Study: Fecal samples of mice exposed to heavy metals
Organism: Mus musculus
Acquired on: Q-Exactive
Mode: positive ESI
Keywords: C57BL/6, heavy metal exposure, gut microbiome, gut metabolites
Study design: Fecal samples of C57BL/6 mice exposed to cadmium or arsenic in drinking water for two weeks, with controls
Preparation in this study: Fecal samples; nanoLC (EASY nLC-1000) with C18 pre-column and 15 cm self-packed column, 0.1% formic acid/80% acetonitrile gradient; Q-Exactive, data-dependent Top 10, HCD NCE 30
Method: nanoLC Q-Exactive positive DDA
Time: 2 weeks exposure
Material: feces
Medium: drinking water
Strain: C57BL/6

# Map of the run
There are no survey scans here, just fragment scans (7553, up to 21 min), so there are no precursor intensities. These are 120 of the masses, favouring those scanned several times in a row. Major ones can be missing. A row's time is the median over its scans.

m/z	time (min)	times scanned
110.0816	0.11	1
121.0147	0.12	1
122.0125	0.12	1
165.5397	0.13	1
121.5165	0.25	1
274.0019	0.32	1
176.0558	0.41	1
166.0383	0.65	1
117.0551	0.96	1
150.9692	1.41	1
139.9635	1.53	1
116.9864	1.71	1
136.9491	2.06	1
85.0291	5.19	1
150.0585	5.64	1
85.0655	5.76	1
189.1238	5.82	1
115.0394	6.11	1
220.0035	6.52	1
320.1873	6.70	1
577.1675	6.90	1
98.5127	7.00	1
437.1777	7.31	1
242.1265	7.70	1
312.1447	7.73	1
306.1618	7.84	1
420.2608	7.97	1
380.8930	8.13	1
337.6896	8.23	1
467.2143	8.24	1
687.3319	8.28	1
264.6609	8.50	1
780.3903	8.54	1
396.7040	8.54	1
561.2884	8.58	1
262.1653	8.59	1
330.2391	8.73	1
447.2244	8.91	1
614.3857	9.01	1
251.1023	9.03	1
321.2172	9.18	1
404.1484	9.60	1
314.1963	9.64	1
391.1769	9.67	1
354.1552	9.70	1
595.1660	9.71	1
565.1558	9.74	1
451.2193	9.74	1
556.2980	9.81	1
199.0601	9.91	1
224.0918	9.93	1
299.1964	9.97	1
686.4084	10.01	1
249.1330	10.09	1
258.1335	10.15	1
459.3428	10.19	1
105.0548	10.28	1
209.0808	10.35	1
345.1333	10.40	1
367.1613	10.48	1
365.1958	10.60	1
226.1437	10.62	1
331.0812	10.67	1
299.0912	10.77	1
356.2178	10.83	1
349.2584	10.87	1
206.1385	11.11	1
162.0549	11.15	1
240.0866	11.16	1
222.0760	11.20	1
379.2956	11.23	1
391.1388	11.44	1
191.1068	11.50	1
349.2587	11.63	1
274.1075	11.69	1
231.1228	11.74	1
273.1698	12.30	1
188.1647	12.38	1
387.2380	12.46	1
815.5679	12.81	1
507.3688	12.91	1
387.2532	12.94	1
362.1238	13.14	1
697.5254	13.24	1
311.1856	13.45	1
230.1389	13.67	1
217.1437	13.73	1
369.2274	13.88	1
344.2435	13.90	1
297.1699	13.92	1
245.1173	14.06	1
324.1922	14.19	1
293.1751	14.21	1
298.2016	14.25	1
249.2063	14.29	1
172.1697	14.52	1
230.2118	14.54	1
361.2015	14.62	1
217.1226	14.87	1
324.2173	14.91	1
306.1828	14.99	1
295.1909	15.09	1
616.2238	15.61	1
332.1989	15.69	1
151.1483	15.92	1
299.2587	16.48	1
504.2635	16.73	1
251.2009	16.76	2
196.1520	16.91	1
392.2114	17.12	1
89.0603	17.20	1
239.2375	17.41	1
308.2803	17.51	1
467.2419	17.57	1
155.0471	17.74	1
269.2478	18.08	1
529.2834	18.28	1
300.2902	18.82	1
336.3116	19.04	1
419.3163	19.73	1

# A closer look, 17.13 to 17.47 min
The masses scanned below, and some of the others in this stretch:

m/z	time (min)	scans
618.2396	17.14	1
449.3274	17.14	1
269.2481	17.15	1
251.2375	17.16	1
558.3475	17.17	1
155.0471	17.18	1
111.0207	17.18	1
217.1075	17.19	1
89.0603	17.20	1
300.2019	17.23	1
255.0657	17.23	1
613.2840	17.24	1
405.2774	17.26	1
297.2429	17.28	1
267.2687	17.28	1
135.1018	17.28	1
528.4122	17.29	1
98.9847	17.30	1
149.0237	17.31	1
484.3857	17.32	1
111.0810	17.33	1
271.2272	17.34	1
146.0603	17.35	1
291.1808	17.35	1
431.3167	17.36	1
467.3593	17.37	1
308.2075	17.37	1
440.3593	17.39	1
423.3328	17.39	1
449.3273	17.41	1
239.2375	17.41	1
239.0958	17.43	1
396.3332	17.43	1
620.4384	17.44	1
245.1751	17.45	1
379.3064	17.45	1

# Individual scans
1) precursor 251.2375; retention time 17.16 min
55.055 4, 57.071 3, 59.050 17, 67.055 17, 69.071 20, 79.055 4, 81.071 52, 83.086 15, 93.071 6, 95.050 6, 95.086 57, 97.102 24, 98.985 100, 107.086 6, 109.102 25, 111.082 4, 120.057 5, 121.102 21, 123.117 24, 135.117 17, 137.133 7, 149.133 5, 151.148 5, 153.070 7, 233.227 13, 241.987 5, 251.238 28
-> Ion formula C17H31O+; adduct and structure open. (p = 1.00).
Peak formulas, by exact mass:
- 59.050 C3H7O+ (C14H24 lost)
- 67.055 C5H7+ (C12H24O lost)
- 69.071 C5H9+ (C12H22O lost)
- 79.055 C6H7+ (C11H24O lost)
- 81.071 C6H9+ (C11H22O lost)
- 83.086 C6H11+ (C11H20O lost)
- 93.071 C7H9+ (C10H22O lost)
- 95.050 C6H7O+ (C11H24 lost)
- 95.086 C7H11+ (C10H20O lost)
- 97.102 C7H13+ (C10H18O lost)
- 107.086 C8H11+ (C9H20O lost)
- 109.102 C8H13+ (C9H18O lost)
- 111.082 C7H11O+ (C10H20 lost)
- 121.102 C9H13+ (C8H18O lost)
- 123.117 C9H15+ (C8H16O lost)
- 135.117 C10H15+ (C7H16O lost)
- 137.133 C10H17+ (C7H14O lost)
- 149.133 C11H17+ (C6H14O lost)
- 151.148 C11H19+ (C6H12O lost)
- 233.227 C17H29+ (H2O lost)
- 251.238 C17H31O+ precursor

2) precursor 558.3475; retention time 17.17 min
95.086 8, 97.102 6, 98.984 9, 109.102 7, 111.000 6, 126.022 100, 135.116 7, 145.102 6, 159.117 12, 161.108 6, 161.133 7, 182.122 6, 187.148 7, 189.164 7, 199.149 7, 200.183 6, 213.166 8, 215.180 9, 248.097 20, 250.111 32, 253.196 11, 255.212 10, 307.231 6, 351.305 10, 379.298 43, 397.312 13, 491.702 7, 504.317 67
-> Likely formula C29H51NO7S ([M+H]+, ion C29H52NO7S+). (p = 0.95). Class: Steroids and steroid derivatives.
Peak formulas, by exact mass:
- 95.086 C7H11+
- 97.102 C7H13+
- 109.102 C8H13+
- 126.022 C2H8NO3S+
- 145.102 C11H13+
- 159.117 C12H15+
- 161.133 C12H17+
- 189.164 C14H21+
- 199.149 C15H19+
- 213.166 C16H21+
- 215.180 C16H23+
- 248.097 C10H18NO4S+
- 250.111 C10H20NO4S+
- 253.196 C19H25+
- 255.212 C19H27+
- 307.231 C16H35O3S+
- 351.305 C26H39+
- 397.312 C27H41O2+
- 504.317 C29H46NO4S+ (3 H2O lost)
Structure candidates for C29H51NO7S [M+H]+, most likely first:
- CC(CCCC(C)C1CCC2C3C(O)CC4CC(O)CC(O)C4(C)C3CCC12C)C(=O)NCCS(=O)(=O)O (10%)
- CC(CCCC(C)C1CCC2C3C(O)CC4CC(O)CCC4(C)C3CC(O)C12C)C(=O)NCCS(=O)(=O)O (10%)
- CC(CCCC(C)C1C(O)CC2C3C(O)CC4CC(O)CCC4(C)C3CCC21C)C(=O)NCCS(=O)(=O)O (in silico) (5%)
- not listed (75%)

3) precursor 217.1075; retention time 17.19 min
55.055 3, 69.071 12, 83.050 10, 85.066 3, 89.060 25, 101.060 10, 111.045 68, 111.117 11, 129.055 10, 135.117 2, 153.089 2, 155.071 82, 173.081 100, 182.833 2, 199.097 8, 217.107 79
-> Tentatively Lactone G (AA-DEG), O=C1CCCCC(=O)OCCOCCO1 (C10H16O5, [M+H]+). (p = 0.66).
Peak formulas, by exact mass:
- 69.071 C5H9+ (C5H8O5 lost)
- 83.050 C5H7O+ (C5H10O4 lost)
- 89.060 C4H9O2+ (C6H8O3 lost)
- 101.060 C5H9O2+ (C5H8O3 lost)
- 111.045 C6H7O2+ (C4H10O3 lost)
- 111.117 C8H15+ (C2H2O5 lost)
- 129.055 C6H9O3+ (C4H8O2 lost)
- 155.071 C8H11O3+ (C2H6O2 lost)
- 173.081 C8H13O4+ (C2H4O lost)
- 199.097 C10H15O4+ (H2O lost)
- 217.107 C10H17O5+ precursor
Structure candidates, most likely first:
- Lactone G (AA-DEG), O=C1CCCCC(=O)OCCOCCO1 as [M+H]+ (66%)
- bis(2-hydroxyethyl) hexanedioate, O=C(CCCCC(=O)OCCO)OCCO as [M+H-H2O]+ (7%)
- 6-[2-(2-hydroxyethoxy)ethoxy]-6-oxohexanoic acid, O=C(O)CCCCC(=O)OCCOCCO as [M+H-H2O]+ (6%)
- not listed (21%)

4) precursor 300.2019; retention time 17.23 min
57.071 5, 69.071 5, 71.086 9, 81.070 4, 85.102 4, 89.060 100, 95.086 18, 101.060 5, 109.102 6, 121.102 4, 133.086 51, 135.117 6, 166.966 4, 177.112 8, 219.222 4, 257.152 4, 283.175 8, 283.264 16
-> Likely Hexaethylene glycol, OCCOCCOCCOCCOCCOCCO (C12H26O7, [M+NH4]+). (p = 0.90). Class: Organooxygen compounds.
Peak formulas, by exact mass:
- 57.071 C4H9+
- 69.071 C5H9+
- 71.086 C5H11+
- 81.070 C6H9+
- 89.060 C4H9O2+ from *CCOCCO
- 95.086 C7H11+
- 101.060 C5H9O2+
- 109.102 C8H13+
- 121.102 C9H13+
- 133.086 C6H13O3+ from *CCOCCOCCO
- 135.117 C10H15+
Structure candidates for C12H26O7 [M+NH4]+, most likely first:
- Hexaethylene glycol, OCCOCCOCCOCCOCCOCCO (90%)
- not listed (10%)

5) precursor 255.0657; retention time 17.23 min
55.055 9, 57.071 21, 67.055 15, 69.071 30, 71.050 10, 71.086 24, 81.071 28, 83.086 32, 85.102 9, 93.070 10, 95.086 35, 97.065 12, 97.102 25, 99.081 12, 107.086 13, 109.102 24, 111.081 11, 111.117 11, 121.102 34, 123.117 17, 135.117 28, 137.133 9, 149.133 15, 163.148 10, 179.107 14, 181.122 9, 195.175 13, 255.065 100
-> Small ions: 99.081 C6H11O+, 97.065 C6H9O+, 83.086 C6H11+, 81.071 C6H9+, 71.086 C5H11+, 71.050 C4H7O+, 69.071 C5H9+, 67.055 C5H7+, 57.071 C4H9+, 55.055 C4H7+.

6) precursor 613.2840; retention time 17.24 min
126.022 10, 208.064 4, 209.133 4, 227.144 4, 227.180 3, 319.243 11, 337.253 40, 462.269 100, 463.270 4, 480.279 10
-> [M+NH4]+ of C26H45NO10S2; a weak lead is 3-Sulfocholyltaurine, CC(CCC(=O)NCCS(=O)(=O)O)C1CCC2C3C(O)CC4CC(OS(=O)(=O)O)CCC4(C)C3CC(O)C12C or something close to it. (p = 0.52). Class: Steroids and steroid derivatives.
Peak formulas, by exact mass:
- 126.022 C2H8NO3S+
- 227.144 C16H19O+
Structure candidates for C26H45NO10S2 [M+NH4]+, most likely first:
- 3-Sulfocholyltaurine, CC(CCC(=O)NCCS(=O)(=O)O)C1CCC2C3C(O)CC4CC(OS(=O)(=O)O)CCC4(C)C3CC(O)C12C (28%)
- CC(CCC(=O)NCCS(=O)(=O)O)C1CCC2C3C(OS(=O)(=O)O)CC4CC(O)CCC4(C)C3CC(O)C12C (14%)
- CC(CCC(=O)NCCS(=O)(=O)O)C1CCC2C3C(O)CC4CC(O)CCC4(C)C3CC(OS(=O)(=O)O)C12C (in silico) (3%)
- not listed (55%)

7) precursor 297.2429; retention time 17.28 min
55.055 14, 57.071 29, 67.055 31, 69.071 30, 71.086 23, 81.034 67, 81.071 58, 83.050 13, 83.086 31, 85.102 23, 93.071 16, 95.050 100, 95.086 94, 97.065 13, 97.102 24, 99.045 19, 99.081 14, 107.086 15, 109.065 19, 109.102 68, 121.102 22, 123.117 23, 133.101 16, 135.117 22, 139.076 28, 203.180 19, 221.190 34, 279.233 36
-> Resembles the [M+H]+ spectrum of FA 18:1 (m/z 283.2632); the precursor differs by +O -H2. 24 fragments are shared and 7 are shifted. Formula C18H32O3, [M+H]+. The scaffold is a hypothesis.
Peak formulas, by exact mass:
- 55.055 C4H7+
- 57.071 C4H9+
- 67.055 C5H7+
- 69.071 C5H9+
- 71.086 C5H11+
- 81.034 C5H5O+
- 81.071 C6H9+
- 83.050 C5H7O+
- 83.086 C6H11+
- 85.102 C6H13+
- 93.071 C7H9+
- 95.050 C6H7O+
- 95.086 C7H11+
- 97.065 C6H9O+
- 97.102 C7H13+
- 99.045 C5H7O2+ (C13H26O lost)
- 99.081 C6H11O+ (C12H22O2 lost)
- 107.086 C8H11+ (C10H22O3 lost)
- 109.065 C7H9O+ (C11H24O2 lost)
- 109.102 C8H13+ (C10H20O3 lost)
- 121.102 C9H13+ (C9H20O3 lost)
- 123.117 C9H15+ (C9H18O3 lost)
- 133.101 C10H13+
- 135.117 C10H15+ (C8H18O3 lost)
- 139.076 C8H11O2+ (C10H22O lost)
- 279.233 C18H31O2+ (H2O lost)

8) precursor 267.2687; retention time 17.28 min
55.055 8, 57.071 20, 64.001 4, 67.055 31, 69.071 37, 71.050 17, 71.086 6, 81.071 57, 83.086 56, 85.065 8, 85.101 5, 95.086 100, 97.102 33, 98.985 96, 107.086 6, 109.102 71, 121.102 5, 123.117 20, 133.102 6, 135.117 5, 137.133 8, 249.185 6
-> A weak lead: FOH 18:2, C18H34O, [M+H]+. (p = 0.53).
Peak formulas, by exact mass:
- 55.055 C4H7+
- 57.071 C4H9+
- 67.055 C5H7+
- 69.071 C5H9+ (C13H26O lost)
- 71.050 C4H7O+ (C14H28 lost)
- 71.086 C5H11+ (C13H24O lost)
- 81.071 C6H9+ (C12H26O lost)
- 83.086 C6H11+ (C12H24O lost)
- 85.065 C5H9O+ (C13H26 lost)
- 85.101 C6H13+ (C12H22O lost)
- 95.086 C7H11+ (C11H24O lost)
- 97.102 C7H13+ (C11H22O lost)
- 107.086 C8H11+
- 109.102 C8H13+ (C10H22O lost)
- 121.102 C9H13+
- 123.117 C9H15+ (C9H20O lost)
- 135.117 C10H15+
- 137.133 C10H17+ (C8H18O lost)

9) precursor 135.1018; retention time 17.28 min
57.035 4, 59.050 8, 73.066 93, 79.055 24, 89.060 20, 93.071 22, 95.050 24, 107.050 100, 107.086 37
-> Ion formula C6H15O3+; adduct and structure open.

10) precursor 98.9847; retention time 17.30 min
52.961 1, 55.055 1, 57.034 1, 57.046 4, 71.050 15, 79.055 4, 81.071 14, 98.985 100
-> No annotation.

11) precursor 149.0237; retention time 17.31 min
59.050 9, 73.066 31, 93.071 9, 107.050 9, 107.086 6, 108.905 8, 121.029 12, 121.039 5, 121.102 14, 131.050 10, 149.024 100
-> Tentative composition C8H5O3+. A better scan would help confirm this.

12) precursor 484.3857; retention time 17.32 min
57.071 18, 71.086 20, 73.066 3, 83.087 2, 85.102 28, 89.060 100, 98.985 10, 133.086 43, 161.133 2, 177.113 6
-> [M+NH4]+ of C24H50O8; a weak lead is CCCCCCCCCCOCCOCCOCCOCCOCCOCCOCCO or something close to it. (p = 0.65). Class: Organooxygen compounds.
Peak formulas, by exact mass:
- 57.071 C4H9+
- 71.086 C5H11+
- 85.102 C6H13+
- 89.060 C4H9O2+
- 133.086 C6H13O3+
- 177.113 C8H17O4+

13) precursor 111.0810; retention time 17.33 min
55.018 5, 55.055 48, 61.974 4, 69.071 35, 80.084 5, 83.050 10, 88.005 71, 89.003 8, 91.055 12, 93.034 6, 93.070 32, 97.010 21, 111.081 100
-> Likely formula C7H10O ([M+H]+, ion C7H11O+). (p = 0.82).
Peak formulas, by exact mass:
- 55.018 C3H3O+ (C4H8 lost)
- 55.055 C4H7+ (C3H4O lost)
- 69.071 C5H9+ (C2H2O lost)
- 83.050 C5H7O+ (C2H4 lost)
- 93.070 C7H9+ (H2O lost)
- 111.081 C7H11O+ precursor
Structure candidates for C7H10O [M+H]+, most likely first:
- 3-cyclohexene-1-carboxaldehyde, O=CC1CC=CCC1 (19%)
- not listed (81%)

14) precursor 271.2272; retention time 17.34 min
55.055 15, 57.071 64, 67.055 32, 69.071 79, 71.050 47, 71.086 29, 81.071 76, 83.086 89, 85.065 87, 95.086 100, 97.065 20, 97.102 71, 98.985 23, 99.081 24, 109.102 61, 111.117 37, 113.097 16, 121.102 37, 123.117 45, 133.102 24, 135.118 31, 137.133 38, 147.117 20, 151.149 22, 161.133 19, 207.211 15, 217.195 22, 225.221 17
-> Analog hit: FA 16:1 | [M+H-H2O]+ | delta +34.0055 | +H2O2. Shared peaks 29, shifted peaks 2. Ion formula C16H31O3+. Most simply two hydroxyls across a double bond, position undetermined. The link is tentative.
Peak formulas, by exact mass:
- 55.055 C4H7+
- 57.071 C4H9+
- 67.055 C5H7+
- 69.071 C5H9+
- 71.050 C4H7O+
- 71.086 C5H11+
- 81.071 C6H9+ (C10H22O3 lost)
- 83.086 C6H11+ (C10H20O3 lost)
- 85.065 C5H9O+ (C11H22O2 lost)
- 95.086 C7H11+ (C9H20O3 lost)
- 97.065 C6H9O+ (C10H22O2 lost)
- 97.102 C7H13+ (C9H18O3 lost)
- 99.081 C6H11O+ (C10H20O2 lost)
- 109.102 C8H13+ (C8H18O3 lost)
- 111.117 C8H15+ (C8H16O3 lost)
- 113.097 C7H13O+ (C9H18O2 lost)
- 121.102 C9H13+
- 123.117 C9H15+ (C7H16O3 lost)
- 135.118 C10H15+
- 137.133 C10H17+ (C6H14O3 lost)
- 151.149 C11H19+ (C5H12O3 lost)

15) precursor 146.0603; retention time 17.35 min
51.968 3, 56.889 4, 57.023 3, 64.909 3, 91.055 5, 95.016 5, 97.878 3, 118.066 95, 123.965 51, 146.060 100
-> Ion formula C9H8NO+; adduct and structure open. A better scan would help confirm this. (p = 0.98).
Peak formulas, by exact mass:
- 91.055 C7H7+ (C2HNO lost)
- 118.066 C8H8N+ (CO lost)
- 146.060 C9H8NO+ precursor

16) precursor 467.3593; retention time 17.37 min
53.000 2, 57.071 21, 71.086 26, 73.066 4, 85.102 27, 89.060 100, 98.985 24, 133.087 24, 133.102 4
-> Elutes with scan 12, and the two masses fit one molecule, C24H50O8, as [M+NH4]+ there and [M+H]+ here. The ion is then C24H51O8+.
Peak formulas, by exact mass:
- 57.071 C4H9+
- 71.086 C5H11+
- 85.102 C6H13+
- 89.060 C4H9O2+
- 133.087 C6H13O3+

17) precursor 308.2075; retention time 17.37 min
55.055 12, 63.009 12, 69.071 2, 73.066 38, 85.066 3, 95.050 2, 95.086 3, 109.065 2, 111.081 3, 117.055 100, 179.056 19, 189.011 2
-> Likely formula C14H26O6 ([M+NH4]+, ion C14H30NO6+). (p = 0.98).
Peak formulas, by exact mass:
- 55.055 C4H7+
- 63.009 CH3O3+
- 73.066 C4H9O+
- 117.055 C5H9O3+ (C9H21NO3 lost)
- 179.056 C6H11O6+ (C8H19N lost)
Structure candidates for C14H26O6 [M+NH4]+, most likely first:
- CC(OC(=O)OC(C)(C)C)C(C)OC(=O)OC(C)(C)C (11%)
- CC(C)(C)OC(=O)OCCCCOC(=O)OC(C)(C)C (in silico) (8%)
- butan-2-yl 3-butan-2-yloxycarbonyloxybutan-2-yl carbonate, CCC(C)OC(=O)OC(C)C(C)OC(=O)OC(C)CC (4%)
- not listed (77%)

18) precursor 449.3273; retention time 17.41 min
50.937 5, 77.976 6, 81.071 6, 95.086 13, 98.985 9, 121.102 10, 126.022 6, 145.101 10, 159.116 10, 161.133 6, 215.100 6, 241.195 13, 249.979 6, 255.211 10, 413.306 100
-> Tentative composition C27H45O5+. (p = 0.88).
Peak formulas, by exact mass:
- 81.071 C6H9+
- 95.086 C7H11+
- 121.102 C9H13+
- 145.101 C11H13+
- 161.133 C12H17+
- 241.195 C18H25+
- 255.211 C19H27+ (C8H18O5 lost)
- 413.306 C27H41O3+ (2 H2O lost)

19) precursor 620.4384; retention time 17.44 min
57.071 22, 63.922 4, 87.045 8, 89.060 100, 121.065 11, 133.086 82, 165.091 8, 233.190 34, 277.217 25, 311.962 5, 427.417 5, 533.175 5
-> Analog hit: Nonoxynol-9 | CCCCCCCCCc1ccc(OCCOCCOCCOCCOCCOCCOCCOCCOCCO)cc1 | [M+NH4]+ | delta -14.0157 | -CH2. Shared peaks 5, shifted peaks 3. Ion C32H62NO10+, neutral C32H58O10. The link is tentative.
Peak formulas, by exact mass:
- 57.071 C4H9+
- 87.045 C4H7O2+
- 89.060 C4H9O2+
- 121.065 C8H9O+
- 133.086 C6H13O3+
- 165.091 C10H13O2+
- 233.190 C16H25O+
- 277.217 C18H29O2+

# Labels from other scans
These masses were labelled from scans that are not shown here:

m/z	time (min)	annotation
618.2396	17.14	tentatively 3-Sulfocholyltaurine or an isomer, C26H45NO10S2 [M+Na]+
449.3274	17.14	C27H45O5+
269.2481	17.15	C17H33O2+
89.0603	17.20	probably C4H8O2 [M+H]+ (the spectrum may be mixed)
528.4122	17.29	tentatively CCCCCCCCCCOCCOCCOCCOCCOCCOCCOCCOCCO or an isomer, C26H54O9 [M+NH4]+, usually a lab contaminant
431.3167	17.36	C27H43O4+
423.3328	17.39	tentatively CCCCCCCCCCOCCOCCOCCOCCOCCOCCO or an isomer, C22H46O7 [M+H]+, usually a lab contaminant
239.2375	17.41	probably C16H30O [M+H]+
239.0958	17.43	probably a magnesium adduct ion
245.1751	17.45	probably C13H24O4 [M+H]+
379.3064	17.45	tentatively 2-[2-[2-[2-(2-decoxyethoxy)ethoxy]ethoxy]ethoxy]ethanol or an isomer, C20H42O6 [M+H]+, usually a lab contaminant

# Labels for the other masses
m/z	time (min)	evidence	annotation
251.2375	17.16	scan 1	C17H31O+
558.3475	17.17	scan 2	probably C29H51NO7S [M+H]+
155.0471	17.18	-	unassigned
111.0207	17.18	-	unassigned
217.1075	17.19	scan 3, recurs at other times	tentatively Lactone G (AA-DEG), C10H16O5 [M+H]+, usually a lab contaminant (perhaps background, or a peak's tail)
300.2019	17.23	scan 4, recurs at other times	likely Hexaethylene glycol, C12H26O7 [M+NH4]+, usually a lab contaminant (perhaps background, or a peak's tail)
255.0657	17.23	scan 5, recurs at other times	unassigned (perhaps background, or a peak's tail)
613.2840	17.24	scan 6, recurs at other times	tentatively 3-Sulfocholyltaurine or an isomer, C26H45NO10S2 [M+NH4]+ (perhaps background, or a peak's tail)
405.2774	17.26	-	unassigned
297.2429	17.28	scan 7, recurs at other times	probably C18H32O3 [M+H]+ (perhaps background, or a peak's tail)
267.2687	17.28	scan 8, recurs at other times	tentatively FOH 18:2, C18H34O [M+H]+ (perhaps background, or a peak's tail)
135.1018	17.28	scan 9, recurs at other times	probably C6H15O3+ (perhaps background, or a peak's tail)
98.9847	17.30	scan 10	unassigned
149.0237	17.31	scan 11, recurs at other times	tentatively C8H5O3+ (perhaps background, or a peak's tail)
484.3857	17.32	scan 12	tentatively CCCCCCCCCCOCCOCCOCCOCCOCCOCCOCCO or an isomer, C24H50O8 [M+NH4]+, usually a lab contaminant
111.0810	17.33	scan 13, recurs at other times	probably C7H10O [M+H]+ (perhaps background, or a peak's tail)
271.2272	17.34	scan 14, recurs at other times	C16H31O3+ (perhaps background, or a peak's tail)
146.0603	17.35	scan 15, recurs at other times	probably C9H8NO+ (perhaps background, or a peak's tail)
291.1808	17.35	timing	probably [M+H]+ of the molecule that gives 308.2075 (C14H26O6)
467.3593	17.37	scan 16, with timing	probably [M+H]+ of the molecule that gives 484.3857 (tentatively CCCCCCCCCCOCCOCCOCCOCCOCCOCCOCCO or an isomer), usually a lab contaminant
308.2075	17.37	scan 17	probably C14H26O6 [M+NH4]+
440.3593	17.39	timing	probably [M+NH4]+ of the molecule that gives 423.3328 (tentatively CCCCCCCCCCOCCOCCOCCOCCOCCOCCO or an isomer), usually a lab contaminant
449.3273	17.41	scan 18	tentatively C27H45O5+
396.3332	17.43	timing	probably [M+NH4]+ of the molecule that gives 379.3064 (C20H42O6), usually a lab contaminant
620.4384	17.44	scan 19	probably C32H58O10 [M+NH4]+

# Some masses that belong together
- At 17.32 min, 2 masses probably come from one molecule, tentatively CCCCCCCCCCOCCOCCOCCOCCOCCOCCOCCO or an isomer (C24H50O8), usually a lab contaminant: 484.3857 [M+NH4]+ and 467.3593 [M+H]+.
- At 17.37 min, 2 masses probably come from one molecule, C14H26O6: 308.2075 [M+NH4]+ and 291.1808 [M+H]+.
- At 17.39 min, 2 masses probably come from one molecule, tentatively CCCCCCCCCCOCCOCCOCCOCCOCCOCCO or an isomer (C22H46O7), usually a lab contaminant: 423.3328 [M+H]+ and 440.3593 [M+NH4]+.
- At 17.45 min, 2 masses probably come from one molecule, tentatively 2-[2-[2-[2-(2-decoxyethoxy)ethoxy]ethoxy]ethoxy]ethanol or an isomer (C20H42O6), usually a lab contaminant: 379.3064 [M+H]+ and 396.3332 [M+NH4]+.